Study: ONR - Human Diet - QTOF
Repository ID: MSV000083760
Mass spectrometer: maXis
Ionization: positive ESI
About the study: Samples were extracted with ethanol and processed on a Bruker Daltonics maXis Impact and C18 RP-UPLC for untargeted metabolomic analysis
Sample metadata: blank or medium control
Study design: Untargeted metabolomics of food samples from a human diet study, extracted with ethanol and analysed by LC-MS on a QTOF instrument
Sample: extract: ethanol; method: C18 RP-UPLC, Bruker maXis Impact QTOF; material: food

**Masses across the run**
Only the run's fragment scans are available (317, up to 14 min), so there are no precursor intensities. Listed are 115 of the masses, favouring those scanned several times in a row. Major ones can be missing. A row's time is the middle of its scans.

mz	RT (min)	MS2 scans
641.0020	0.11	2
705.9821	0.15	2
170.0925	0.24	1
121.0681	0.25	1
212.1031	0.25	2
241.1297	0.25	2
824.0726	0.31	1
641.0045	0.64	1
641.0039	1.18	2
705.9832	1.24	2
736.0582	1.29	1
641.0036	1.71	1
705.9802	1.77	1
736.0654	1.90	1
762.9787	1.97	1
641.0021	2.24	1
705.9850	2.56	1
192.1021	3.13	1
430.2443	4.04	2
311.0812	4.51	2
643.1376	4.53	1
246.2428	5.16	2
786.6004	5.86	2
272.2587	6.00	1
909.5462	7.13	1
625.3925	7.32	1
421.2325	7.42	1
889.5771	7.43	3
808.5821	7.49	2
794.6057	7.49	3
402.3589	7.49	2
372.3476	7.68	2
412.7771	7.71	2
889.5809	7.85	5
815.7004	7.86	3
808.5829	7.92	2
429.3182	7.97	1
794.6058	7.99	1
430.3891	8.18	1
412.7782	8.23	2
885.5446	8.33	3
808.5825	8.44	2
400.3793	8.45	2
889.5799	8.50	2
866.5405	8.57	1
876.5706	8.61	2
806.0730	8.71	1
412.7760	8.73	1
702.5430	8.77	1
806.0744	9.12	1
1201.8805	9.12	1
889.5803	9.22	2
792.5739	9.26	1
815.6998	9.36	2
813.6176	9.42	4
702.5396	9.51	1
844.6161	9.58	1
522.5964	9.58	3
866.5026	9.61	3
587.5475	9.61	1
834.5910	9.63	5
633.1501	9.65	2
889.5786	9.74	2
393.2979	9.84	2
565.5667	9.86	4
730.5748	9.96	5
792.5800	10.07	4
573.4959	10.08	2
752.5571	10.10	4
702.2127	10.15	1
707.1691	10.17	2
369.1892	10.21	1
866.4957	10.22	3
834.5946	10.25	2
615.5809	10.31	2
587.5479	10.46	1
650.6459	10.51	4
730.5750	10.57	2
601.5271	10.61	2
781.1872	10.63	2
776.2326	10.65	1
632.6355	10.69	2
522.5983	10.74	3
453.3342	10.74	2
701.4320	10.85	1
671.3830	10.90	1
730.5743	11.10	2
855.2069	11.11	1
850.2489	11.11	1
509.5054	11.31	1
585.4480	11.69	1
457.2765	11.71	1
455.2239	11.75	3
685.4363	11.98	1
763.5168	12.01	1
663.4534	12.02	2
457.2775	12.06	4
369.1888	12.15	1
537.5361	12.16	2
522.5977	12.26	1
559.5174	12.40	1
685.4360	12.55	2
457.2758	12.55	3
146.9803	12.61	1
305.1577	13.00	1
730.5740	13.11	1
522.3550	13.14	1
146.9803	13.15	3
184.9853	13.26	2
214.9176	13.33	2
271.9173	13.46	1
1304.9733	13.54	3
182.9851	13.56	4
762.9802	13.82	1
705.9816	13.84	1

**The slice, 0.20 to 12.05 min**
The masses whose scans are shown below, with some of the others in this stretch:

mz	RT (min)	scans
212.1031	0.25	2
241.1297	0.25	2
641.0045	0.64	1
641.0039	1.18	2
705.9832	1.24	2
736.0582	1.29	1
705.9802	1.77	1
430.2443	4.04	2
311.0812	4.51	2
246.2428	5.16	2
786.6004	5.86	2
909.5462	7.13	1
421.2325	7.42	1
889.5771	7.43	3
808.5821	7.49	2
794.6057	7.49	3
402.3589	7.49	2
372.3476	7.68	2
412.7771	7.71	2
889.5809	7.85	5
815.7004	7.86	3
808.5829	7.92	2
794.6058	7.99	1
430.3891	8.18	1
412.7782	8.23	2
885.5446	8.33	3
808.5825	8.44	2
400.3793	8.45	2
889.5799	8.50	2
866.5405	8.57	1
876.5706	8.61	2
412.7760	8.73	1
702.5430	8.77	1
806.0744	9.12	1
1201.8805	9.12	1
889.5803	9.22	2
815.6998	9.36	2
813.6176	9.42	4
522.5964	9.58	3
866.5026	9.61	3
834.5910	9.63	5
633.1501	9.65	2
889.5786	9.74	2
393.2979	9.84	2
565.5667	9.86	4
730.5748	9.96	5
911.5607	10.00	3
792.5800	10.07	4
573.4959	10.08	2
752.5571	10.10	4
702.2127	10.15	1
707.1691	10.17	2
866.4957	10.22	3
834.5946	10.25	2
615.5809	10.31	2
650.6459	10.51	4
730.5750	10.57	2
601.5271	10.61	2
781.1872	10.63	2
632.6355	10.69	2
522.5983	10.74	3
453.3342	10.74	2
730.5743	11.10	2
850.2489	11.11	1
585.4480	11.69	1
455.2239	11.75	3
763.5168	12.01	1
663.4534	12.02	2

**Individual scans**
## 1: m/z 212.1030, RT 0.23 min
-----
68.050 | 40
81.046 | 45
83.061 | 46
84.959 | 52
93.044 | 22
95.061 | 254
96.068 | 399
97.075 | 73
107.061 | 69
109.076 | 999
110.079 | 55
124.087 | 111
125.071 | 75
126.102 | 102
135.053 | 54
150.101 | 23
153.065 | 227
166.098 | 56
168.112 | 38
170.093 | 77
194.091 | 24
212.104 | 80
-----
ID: [M+H]+ of C9H13N3O3, probably N-Acetyl-3-methylhistidine, CC(=O)NC(Cc1cncn1C)C(=O)O. (p = 0.78). Class: Carboxylic acids and derivatives.
Ranked candidates for C9H13N3O3 [M+H]+:
  N-Acetyl-3-methylhistidine, CC(=O)NC(Cc1cncn1C)C(=O)O (0.78)
  N-Acetyl-1-methyl-histidine, CC(=O)NC(Cc1cn(C)cn1)C(=O)O (0.03)
  none of these (0.19)
Annotated peaks:
  68.050 C4H6N+
  81.046 C4H5N2+ from *c1cncn1C
  83.061 C4H7N2+ from *c1cncn1C
  95.061 C5H7N2+ from *Cc1cncn1C
  97.075 C5H9N2+ from *Cc1cncn1C
  107.061 C6H7N2+
  109.076 C6H9N2+
  124.087 C6H10N3+ (C3H4O3 lost)
  125.071 C6H9N2O+ (C3H5NO2 lost)
  126.102 C6H12N3+ (C3H2O3 lost)
  153.065 C7H9N2O2+ from *C(Cc1cncn1C)C(=O)O
  166.098 C8H12N3O+ (CH2O2 lost)
  170.093 C7H12N3O2+ (C2H2O lost)
  212.104 C9H14N3O3+ (precursor)

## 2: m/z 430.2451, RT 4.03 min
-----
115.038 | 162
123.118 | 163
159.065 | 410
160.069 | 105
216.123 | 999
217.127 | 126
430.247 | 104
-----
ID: [M+H]+ of C21H35NO8, probably COC(=O)CCC(=O)OCCN1C(C)(C)CC(OC(=O)CCC(=O)OC)CC1(C)C. (p = 0.77). Class: Carboxylic acids and derivatives.
Ranked candidates for C21H35NO8 [M+H]+:
  COC(=O)CCC(=O)OCCN1C(C)(C)CC(OC(=O)CCC(=O)OC)CC1(C)C (0.77)
  none of these (0.23)
Annotated peaks:
  115.038 C5H7O3+ from *C(=O)CCC(=O)OC
  159.065 C7H11O4+ from *CCOC(=O)CCC(=O)OC
  216.123 C10H18NO4+
  430.247 C21H36NO8+ (precursor)

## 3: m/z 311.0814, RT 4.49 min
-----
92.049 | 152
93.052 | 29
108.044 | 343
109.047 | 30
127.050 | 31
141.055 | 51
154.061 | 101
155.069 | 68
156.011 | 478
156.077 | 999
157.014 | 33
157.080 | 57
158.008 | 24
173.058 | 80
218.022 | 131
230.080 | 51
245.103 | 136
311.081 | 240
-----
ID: [M+H]+ of C12H14N4O4S, probably Sulfadimethoxine, COc1cc(NS(=O)(=O)c2ccc(N)cc2)nc(OC)n1. (p = 0.79). Class: Benzene and substituted derivatives.
Ranked candidates for C12H14N4O4S [M+H]+:
  Sulfadimethoxine, COc1cc(NS(=O)(=O)c2ccc(N)cc2)nc(OC)n1 (0.79)
  sulphamoprine, COc1cc(OC)nc(NS(=O)(=O)c2ccc(N)cc2)n1 (0.09)
  Sulfadoxine, COc1ncnc(NS(=O)(=O)c2ccc(N)cc2)c1OC (0.05)
  none of these (0.07)
Annotated peaks:
  92.049 C6H6N+ from *c1ccc(N)cc1
  108.044 C6H6NO+
  141.055 C7H9O3+
  154.061 C6H8N3O2+ from *Nc1cc(OC)nc(OC)n1
  156.011 C6H6NO2S+ from *S(=O)(=O)c1ccc(N)cc1
  156.077 C6H10N3O2+ from *Nc1cc(OC)nc(OC)n1
  218.022 C6H8N3O4S+ from *S(=O)(=O)Nc1cc(OC)nc(OC)n1
  245.103 C12H13N4O2+ (H2O2S lost)
  311.081 C12H15N4O4S+ (precursor)

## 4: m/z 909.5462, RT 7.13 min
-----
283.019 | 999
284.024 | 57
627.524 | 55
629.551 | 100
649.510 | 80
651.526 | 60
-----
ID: Likely formula C47H83O13P ([M+Na]+, ion C47H83NaO13P+). (p = 0.89). Class: Glycerophospholipids.
Annotated peaks:
  283.019 C6H13NaO9P+

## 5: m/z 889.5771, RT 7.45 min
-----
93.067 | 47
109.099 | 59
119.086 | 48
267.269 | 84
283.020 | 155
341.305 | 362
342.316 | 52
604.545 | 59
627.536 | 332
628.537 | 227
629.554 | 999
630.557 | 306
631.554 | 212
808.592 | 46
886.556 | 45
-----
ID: Ion formula C47H86O13P+; adduct and structure open.

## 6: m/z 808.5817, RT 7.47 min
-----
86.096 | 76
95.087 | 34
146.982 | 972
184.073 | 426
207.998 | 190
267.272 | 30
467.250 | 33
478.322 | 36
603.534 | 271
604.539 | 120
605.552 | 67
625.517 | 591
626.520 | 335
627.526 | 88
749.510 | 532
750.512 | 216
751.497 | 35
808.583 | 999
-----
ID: Ion formula C44H84NNaO8P+; adduct and structure open. (p = 0.95). Class: Glycerophospholipids.
Annotated peaks:
  86.096 C5H12N+
  146.982 C2H5NaO4P+
  207.998 C3H8NNaO6P+
  605.552 C39H73O4+
  749.510 C41H75NaO8P+ (C3H9N lost)
  808.583 C44H84NNaO8P+ (precursor)

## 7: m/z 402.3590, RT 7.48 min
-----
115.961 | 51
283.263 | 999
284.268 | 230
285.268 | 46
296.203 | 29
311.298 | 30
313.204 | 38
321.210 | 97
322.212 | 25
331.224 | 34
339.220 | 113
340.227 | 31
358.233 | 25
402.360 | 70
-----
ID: Ion formula C23H48NO4+; adduct and structure open. A better scan would help confirm this. (p = 0.94).
Annotated peaks:
  283.263 C18H35O2+
  402.360 C23H48NO4+ (precursor)

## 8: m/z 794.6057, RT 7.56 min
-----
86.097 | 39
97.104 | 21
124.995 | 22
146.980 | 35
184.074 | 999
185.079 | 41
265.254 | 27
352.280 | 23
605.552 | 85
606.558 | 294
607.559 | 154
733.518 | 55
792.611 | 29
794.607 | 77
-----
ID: Best ion formula, uncertain: C46H85NO7P+. This ion alone may not settle the call. (p = 0.82).
Annotated peaks:
  605.552 C39H73O4+
  606.558 C35H77NO4P+
  794.607 C46H85NO7P+ (precursor)

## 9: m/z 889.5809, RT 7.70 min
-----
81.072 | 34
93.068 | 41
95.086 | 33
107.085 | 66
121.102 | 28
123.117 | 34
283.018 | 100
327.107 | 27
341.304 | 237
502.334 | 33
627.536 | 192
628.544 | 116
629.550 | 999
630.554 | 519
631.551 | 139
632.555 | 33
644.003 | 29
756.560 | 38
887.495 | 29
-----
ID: Tentatively the lipid PI 38:3 (C47H85O13P, [M+H]+). (p = 0.57).
Annotated peaks:
  341.304 C21H41O3+
  627.536 C41H71O4+
  628.544 C41H72O4+•
  629.550 C41H73O4+
  631.551 C37H75O7+

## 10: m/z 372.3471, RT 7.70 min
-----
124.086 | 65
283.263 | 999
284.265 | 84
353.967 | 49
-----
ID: [M]+ of C22H46NO3; probably 2-hexadecanoyloxyethyl-(2-hydroxyethyl)-dimethylazanium, CCCCCCCCCCCCCCCC(=O)OCC[N+](C)(C)CCO or a near isomer. (p = 0.72).
Annotated peaks:
  283.263 C18H35O2+ (C4H11NO lost)

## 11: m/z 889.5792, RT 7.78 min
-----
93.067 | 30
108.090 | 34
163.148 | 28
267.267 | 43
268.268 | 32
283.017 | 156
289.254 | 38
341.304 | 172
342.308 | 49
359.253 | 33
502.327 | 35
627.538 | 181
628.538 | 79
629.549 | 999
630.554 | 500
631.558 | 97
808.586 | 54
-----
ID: Tentatively the lipid PI 38:3 (C47H85O13P, [M+H]+). (p = 0.58).
Annotated peaks:
  341.304 C21H41O3+
  629.549 C41H73O4+

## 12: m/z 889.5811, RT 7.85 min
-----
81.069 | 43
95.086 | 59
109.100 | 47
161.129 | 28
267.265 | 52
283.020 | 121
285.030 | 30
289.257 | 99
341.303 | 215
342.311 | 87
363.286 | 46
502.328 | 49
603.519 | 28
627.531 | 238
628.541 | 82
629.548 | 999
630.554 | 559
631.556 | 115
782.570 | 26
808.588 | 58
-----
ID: Tentatively the lipid PI 38:3 (C47H85O13P, [M+H]+).

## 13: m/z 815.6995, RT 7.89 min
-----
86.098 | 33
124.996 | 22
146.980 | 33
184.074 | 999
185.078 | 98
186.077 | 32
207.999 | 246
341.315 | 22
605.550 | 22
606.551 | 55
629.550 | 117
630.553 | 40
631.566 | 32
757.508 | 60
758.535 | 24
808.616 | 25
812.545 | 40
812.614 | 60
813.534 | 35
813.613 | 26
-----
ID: Likely formula C47H95N2O6P ([M+H]+, ion C47H96N2O6P+). (p = 0.98)

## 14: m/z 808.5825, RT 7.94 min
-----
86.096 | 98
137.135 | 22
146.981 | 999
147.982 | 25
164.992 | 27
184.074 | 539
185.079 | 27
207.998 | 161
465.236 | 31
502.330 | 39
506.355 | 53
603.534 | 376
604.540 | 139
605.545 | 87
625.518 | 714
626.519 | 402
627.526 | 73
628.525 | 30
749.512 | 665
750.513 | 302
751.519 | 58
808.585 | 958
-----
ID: Ion formula C44H84NNaO8P+; adduct and structure open. (p = 0.95).
Annotated peaks:
  86.096 C5H12N+
  146.981 C2H5NaO4P+
  207.998 C3H8NNaO6P+
  749.512 C41H75NaO8P+ (C3H9N lost)
  808.585 C44H84NNaO8P+ (precursor)

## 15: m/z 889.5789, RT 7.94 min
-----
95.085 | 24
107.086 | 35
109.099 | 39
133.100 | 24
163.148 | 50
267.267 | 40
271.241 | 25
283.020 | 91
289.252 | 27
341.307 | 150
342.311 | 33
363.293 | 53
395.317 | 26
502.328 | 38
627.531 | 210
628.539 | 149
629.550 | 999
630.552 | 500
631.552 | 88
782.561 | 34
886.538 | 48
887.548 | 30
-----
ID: Tentatively the lipid PI 38:3 (C47H85O13P, [M+H]+). (p = 0.57).
Annotated peaks:
  163.148 C12H19+
  283.020 C8H12O9P+
  629.550 C41H73O4+

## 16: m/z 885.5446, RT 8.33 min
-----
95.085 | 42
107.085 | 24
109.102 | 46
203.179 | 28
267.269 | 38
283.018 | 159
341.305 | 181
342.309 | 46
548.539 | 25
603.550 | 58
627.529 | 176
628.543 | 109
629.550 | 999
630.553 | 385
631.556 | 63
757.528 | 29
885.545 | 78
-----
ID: Likely formula C45H83O13P ([M+Na]+, ion C45H83NaO13P+). (p = 0.88). Class: Glycerophospholipids. A better scan would help confirm this.
Annotated peaks:
  95.085 C7H11+
  283.018 C6H13NaO9P+
  341.305 C21H41O3+
  885.545 C45H83NaO13P+ (precursor)

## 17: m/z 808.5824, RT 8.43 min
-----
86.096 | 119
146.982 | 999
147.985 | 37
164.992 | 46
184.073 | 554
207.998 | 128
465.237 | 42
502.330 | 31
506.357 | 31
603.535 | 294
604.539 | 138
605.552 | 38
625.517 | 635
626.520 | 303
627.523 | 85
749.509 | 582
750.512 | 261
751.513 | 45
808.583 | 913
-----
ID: Ion formula C44H84NNaO8P+; adduct and structure open. (p = 0.95). Class: Glycerophospholipids.
Annotated peaks:
  86.096 C5H12N+
  146.982 C2H5NaO4P+
  164.992 C2H7NaO5P+
  207.998 C3H8NNaO6P+
  465.237 C23H39NaO6P+
  749.509 C41H75NaO8P+ (C3H9N lost)
  808.583 C44H84NNaO8P+ (precursor)

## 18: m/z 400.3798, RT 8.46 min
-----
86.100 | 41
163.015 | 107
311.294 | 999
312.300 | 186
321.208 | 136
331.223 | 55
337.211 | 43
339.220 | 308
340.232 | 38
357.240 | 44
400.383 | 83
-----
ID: Ion formula C24H50NO3+; adduct and structure open. A better scan would help confirm this. (p = 0.96).
Annotated peaks:
  311.294 C20H39O2+ (C4H11NO lost)
  400.383 C24H50NO3+ (precursor)

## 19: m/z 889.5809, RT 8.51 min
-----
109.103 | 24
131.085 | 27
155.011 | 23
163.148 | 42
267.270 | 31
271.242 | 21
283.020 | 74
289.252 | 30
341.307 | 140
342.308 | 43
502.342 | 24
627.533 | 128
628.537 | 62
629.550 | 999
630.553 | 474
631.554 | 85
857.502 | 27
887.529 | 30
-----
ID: Tentatively the lipid PI 38:3 (C47H85O13P, [M+H]+). (p = 0.57).
Annotated peaks:
  163.148 C12H19+
  283.020 C8H12O9P+
  627.533 C41H71O4+
  629.550 C41H73O4+

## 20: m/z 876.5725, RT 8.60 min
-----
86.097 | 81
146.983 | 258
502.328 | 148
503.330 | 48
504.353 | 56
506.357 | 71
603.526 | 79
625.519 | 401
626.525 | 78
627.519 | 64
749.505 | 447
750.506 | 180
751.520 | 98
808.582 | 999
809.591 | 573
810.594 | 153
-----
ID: Best ion formula, uncertain: C47H84NNaO10P+. This ion alone may not settle the call. (p = 0.62).
Annotated peaks:
  86.097 C5H12N+
  506.357 C24H54NNaO6P+
  809.591 C46H84NO8P+•

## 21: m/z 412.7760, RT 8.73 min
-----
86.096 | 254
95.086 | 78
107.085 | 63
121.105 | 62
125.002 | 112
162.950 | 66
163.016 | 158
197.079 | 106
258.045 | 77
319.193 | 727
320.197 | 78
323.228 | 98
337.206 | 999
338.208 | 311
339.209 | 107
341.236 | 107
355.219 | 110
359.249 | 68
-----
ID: Formula: undetermined. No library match.

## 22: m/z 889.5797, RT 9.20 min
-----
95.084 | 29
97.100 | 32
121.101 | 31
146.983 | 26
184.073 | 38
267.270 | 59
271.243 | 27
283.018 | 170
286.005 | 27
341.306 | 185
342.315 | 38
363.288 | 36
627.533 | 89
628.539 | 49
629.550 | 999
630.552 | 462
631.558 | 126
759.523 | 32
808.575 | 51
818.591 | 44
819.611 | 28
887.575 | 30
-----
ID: Tentatively the lipid PI 38:3 (C47H85O13P, [M+H]+). (p = 0.57).
Annotated peaks:
  341.306 C21H41O3+
  627.533 C41H71O4+
  629.550 C41H73O4+

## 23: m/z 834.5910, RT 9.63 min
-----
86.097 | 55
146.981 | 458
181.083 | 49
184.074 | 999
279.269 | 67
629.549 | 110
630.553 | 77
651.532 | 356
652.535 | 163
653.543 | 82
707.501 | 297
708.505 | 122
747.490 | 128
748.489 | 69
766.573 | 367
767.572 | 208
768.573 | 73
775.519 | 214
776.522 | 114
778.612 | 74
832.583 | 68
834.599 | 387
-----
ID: Precursor loses C3H9N to 775.519. Formula: undetermined. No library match.

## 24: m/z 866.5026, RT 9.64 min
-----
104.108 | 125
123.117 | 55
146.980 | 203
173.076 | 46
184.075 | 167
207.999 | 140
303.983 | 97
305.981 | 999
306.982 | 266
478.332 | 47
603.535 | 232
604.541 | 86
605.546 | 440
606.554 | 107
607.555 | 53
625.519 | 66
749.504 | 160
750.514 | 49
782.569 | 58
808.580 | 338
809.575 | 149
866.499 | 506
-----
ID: Formula: undetermined. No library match.

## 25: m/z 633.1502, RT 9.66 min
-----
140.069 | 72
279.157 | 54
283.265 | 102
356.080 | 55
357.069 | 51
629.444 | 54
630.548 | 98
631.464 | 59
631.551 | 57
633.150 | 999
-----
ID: Reads as siloxane background ion. A better scan would help confirm this. (p = 0.93)

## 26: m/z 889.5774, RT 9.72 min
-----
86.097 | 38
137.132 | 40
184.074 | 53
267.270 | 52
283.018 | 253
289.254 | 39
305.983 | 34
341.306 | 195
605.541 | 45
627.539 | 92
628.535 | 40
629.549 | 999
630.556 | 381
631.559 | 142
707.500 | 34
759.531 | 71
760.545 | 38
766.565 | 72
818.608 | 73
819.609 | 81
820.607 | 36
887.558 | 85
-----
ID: Tentatively the lipid PI 38:3 (C47H85O13P, [M+H]+). (p = 0.56).
Annotated peaks:
  137.132 C10H17+
  341.306 C21H41O3+
  629.549 C41H73O4+
  630.556 C41H74O4+•
  759.531 C45H76O7P+

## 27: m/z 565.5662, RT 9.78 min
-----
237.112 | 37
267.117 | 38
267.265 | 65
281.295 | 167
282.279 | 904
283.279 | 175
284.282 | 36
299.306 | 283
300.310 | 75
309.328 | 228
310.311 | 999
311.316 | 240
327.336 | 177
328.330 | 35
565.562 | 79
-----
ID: [M+H]+ of C36H72N2O2; a weak lead is N-[2-(hexadecanoylamino)ethyl]octadecanamide, CCCCCCCCCCCCCCCCCC(=O)NCCNC(=O)CCCCCCCCCCCCCCC or something close to it. (p = 0.52). Class: Fatty Acyls.
Ranked candidates for C36H72N2O2 [M+H]+:
  N-[2-(hexadecanoylamino)ethyl]octadecanamide, CCCCCCCCCCCCCCCCCC(=O)NCCNC(=O)CCCCCCCCCCCCCCC (0.49)
  none of these (0.51)
Annotated peaks:
  281.295 C18H37N2+
  282.279 C18H36NO+
  299.306 C18H39N2O+
  310.311 C20H40NO+
  565.562 C36H73N2O2+ (precursor)

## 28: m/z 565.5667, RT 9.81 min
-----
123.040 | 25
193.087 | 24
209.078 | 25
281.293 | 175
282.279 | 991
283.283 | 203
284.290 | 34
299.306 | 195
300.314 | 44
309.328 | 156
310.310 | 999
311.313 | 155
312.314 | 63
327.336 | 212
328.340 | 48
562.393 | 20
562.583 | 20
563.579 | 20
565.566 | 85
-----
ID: [M+H]+ of C36H72N2O2; a weak lead is N-[2-(hexadecanoylamino)ethyl]octadecanamide, CCCCCCCCCCCCCCCCCC(=O)NCCNC(=O)CCCCCCCCCCCCCCC or something close to it. (p = 0.52). Class: Fatty Acyls.
Ranked candidates for C36H72N2O2 [M+H]+:
  N-[2-(hexadecanoylamino)ethyl]octadecanamide, CCCCCCCCCCCCCCCCCC(=O)NCCNC(=O)CCCCCCCCCCCCCCC (0.49)
  none of these (0.51)
Annotated peaks:
  282.279 C18H36NO+
  299.306 C18H39N2O+
  309.328 C20H41N2+
  310.310 C20H40NO+
  327.336 C20H43N2O+
  565.566 C36H73N2O2+ (precursor)

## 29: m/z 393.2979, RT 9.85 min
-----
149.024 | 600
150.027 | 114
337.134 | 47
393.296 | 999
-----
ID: Likely formula C22H42O4 ([M+Na]+, ion C22H42NaO4+).

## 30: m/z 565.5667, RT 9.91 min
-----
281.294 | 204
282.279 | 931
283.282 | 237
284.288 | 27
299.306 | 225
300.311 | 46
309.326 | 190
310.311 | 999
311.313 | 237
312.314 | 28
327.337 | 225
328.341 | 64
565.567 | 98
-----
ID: [M+H]+ of C36H72N2O2; a weak lead is N-[2-(hexadecanoylamino)ethyl]octadecanamide, CCCCCCCCCCCCCCCCCC(=O)NCCNC(=O)CCCCCCCCCCCCCCC or something close to it. (p = 0.52). Class: Fatty Acyls.
Ranked candidates for C36H72N2O2 [M+H]+:
  N-[2-(hexadecanoylamino)ethyl]octadecanamide, CCCCCCCCCCCCCCCCCC(=O)NCCNC(=O)CCCCCCCCCCCCCCC (0.49)
  none of these (0.51)
Annotated peaks:
  281.294 C18H37N2+
  282.279 C18H36NO+
  299.306 C18H39N2O+
  309.326 C20H41N2+
  310.311 C20H40NO+
  327.337 C20H43N2O+
  565.567 C36H73N2O2+ (precursor)

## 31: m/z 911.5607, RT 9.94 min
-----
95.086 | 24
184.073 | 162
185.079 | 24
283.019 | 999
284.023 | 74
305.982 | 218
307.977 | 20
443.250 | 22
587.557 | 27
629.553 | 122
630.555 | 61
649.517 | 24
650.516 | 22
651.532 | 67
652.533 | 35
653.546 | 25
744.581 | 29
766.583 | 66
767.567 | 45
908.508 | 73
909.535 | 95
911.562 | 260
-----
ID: Likely formula C47H85O13P ([M+Na]+, ion C47H85NaO13P+). (p = 0.89). Class: Glycerophospholipids.
Annotated peaks:
  283.019 C6H13NaO9P+
  629.553 C41H73O4+
  911.562 C47H85NaO13P+ (precursor)

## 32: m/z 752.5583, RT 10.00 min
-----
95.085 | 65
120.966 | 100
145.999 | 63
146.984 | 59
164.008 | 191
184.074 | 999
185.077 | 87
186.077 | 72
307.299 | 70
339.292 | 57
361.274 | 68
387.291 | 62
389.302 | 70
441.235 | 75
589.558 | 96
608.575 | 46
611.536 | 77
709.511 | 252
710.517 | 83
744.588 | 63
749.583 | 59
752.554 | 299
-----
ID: Best ion formula, uncertain: C43H79NO7P+. (p = 0.87). Class: Glycerophospholipids. A better scan would help confirm this.
Annotated peaks:
  95.085 C7H11+
  146.984 C4H4O4P+
  307.299 C21H39O+
  361.274 C23H37O3+
  387.291 C25H39O3+
  608.575 C42H74NO+
  752.554 C43H79NO7P+ (precursor)

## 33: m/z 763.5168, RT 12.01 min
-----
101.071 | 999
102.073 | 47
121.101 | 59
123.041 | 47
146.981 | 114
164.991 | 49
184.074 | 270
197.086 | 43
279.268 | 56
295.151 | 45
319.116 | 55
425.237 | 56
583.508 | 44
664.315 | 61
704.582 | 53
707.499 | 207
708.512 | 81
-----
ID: Formula: undetermined. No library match.

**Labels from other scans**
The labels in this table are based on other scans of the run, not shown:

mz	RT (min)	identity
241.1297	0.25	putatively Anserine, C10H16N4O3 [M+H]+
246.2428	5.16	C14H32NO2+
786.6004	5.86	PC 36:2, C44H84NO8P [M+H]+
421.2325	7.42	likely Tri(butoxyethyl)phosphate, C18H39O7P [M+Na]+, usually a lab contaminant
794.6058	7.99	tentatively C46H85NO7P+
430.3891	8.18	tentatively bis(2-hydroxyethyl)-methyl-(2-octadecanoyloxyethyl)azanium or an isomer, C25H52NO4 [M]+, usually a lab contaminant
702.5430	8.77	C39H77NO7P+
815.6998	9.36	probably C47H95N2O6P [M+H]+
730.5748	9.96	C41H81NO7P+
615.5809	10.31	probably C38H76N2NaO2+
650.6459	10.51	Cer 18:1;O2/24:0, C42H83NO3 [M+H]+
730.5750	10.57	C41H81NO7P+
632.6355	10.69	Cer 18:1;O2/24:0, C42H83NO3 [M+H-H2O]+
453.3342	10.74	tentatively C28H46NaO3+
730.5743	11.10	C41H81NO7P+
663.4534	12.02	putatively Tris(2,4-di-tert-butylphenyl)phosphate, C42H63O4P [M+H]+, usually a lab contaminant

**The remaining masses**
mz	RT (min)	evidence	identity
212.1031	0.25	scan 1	likely N-Acetyl-3-methylhistidine, C9H13N3O3 [M+H]+
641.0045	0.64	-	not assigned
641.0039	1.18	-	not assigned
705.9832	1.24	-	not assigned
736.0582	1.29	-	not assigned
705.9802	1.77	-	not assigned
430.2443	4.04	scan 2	likely COC(=O)CCC(=O)OCCN1C(C)(C)CC(OC(=O)CCC(=O)OC)CC1(C)C, C21H35NO8 [M+H]+, usually a lab contaminant
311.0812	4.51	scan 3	likely Sulfadimethoxine, C12H14N4O4S [M+H]+, often an added standard
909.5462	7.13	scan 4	probably C47H83O13P [M+Na]+
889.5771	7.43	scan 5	probably C47H86O13P+
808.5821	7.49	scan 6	C44H84NNaO8P+
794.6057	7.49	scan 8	tentatively C46H85NO7P+
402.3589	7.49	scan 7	probably C23H48NO4+
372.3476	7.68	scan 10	likely 2-hexadecanoyloxyethyl-(2-hydroxyethyl)-dimethylazanium or an isomer, C22H46NO3 [M]+
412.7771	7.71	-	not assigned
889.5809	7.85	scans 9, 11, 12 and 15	tentatively PI 38:3, C47H85O13P [M+H]+
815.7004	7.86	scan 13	probably C47H95N2O6P [M+H]+
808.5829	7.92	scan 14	C44H84NNaO8P+
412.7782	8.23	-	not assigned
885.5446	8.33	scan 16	probably C45H83O13P [M+Na]+
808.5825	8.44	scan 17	C44H84NNaO8P+
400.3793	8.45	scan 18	probably C24H50NO3+
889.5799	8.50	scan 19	tentatively PI 38:3, C47H85O13P [M+H]+
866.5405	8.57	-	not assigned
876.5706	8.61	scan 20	tentatively C47H84NNaO10P+
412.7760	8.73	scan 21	not assigned
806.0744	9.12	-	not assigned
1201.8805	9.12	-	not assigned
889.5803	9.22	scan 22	tentatively PI 38:3, C47H85O13P [M+H]+
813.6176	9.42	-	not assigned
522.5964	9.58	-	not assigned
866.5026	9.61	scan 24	not assigned
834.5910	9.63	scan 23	not assigned
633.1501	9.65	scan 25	probably a siloxane background ion
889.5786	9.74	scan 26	tentatively PI 38:3, C47H85O13P [M+H]+
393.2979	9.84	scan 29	probably C22H42O4 [M+Na]+
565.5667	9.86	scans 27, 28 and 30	tentatively N-[2-(hexadecanoylamino)ethyl]octadecanamide or an isomer, C36H72N2O2 [M+H]+, usually a lab contaminant
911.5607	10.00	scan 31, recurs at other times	probably C47H85O13P [M+Na]+ (perhaps background, or a peak's tail)
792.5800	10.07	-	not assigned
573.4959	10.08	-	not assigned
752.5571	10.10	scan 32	tentatively C43H79NO7P+
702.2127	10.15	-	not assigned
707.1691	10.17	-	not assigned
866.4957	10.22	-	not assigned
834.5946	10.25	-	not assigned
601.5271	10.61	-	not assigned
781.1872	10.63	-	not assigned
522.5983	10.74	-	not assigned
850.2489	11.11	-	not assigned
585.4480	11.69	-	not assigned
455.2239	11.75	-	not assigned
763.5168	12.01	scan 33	not assigned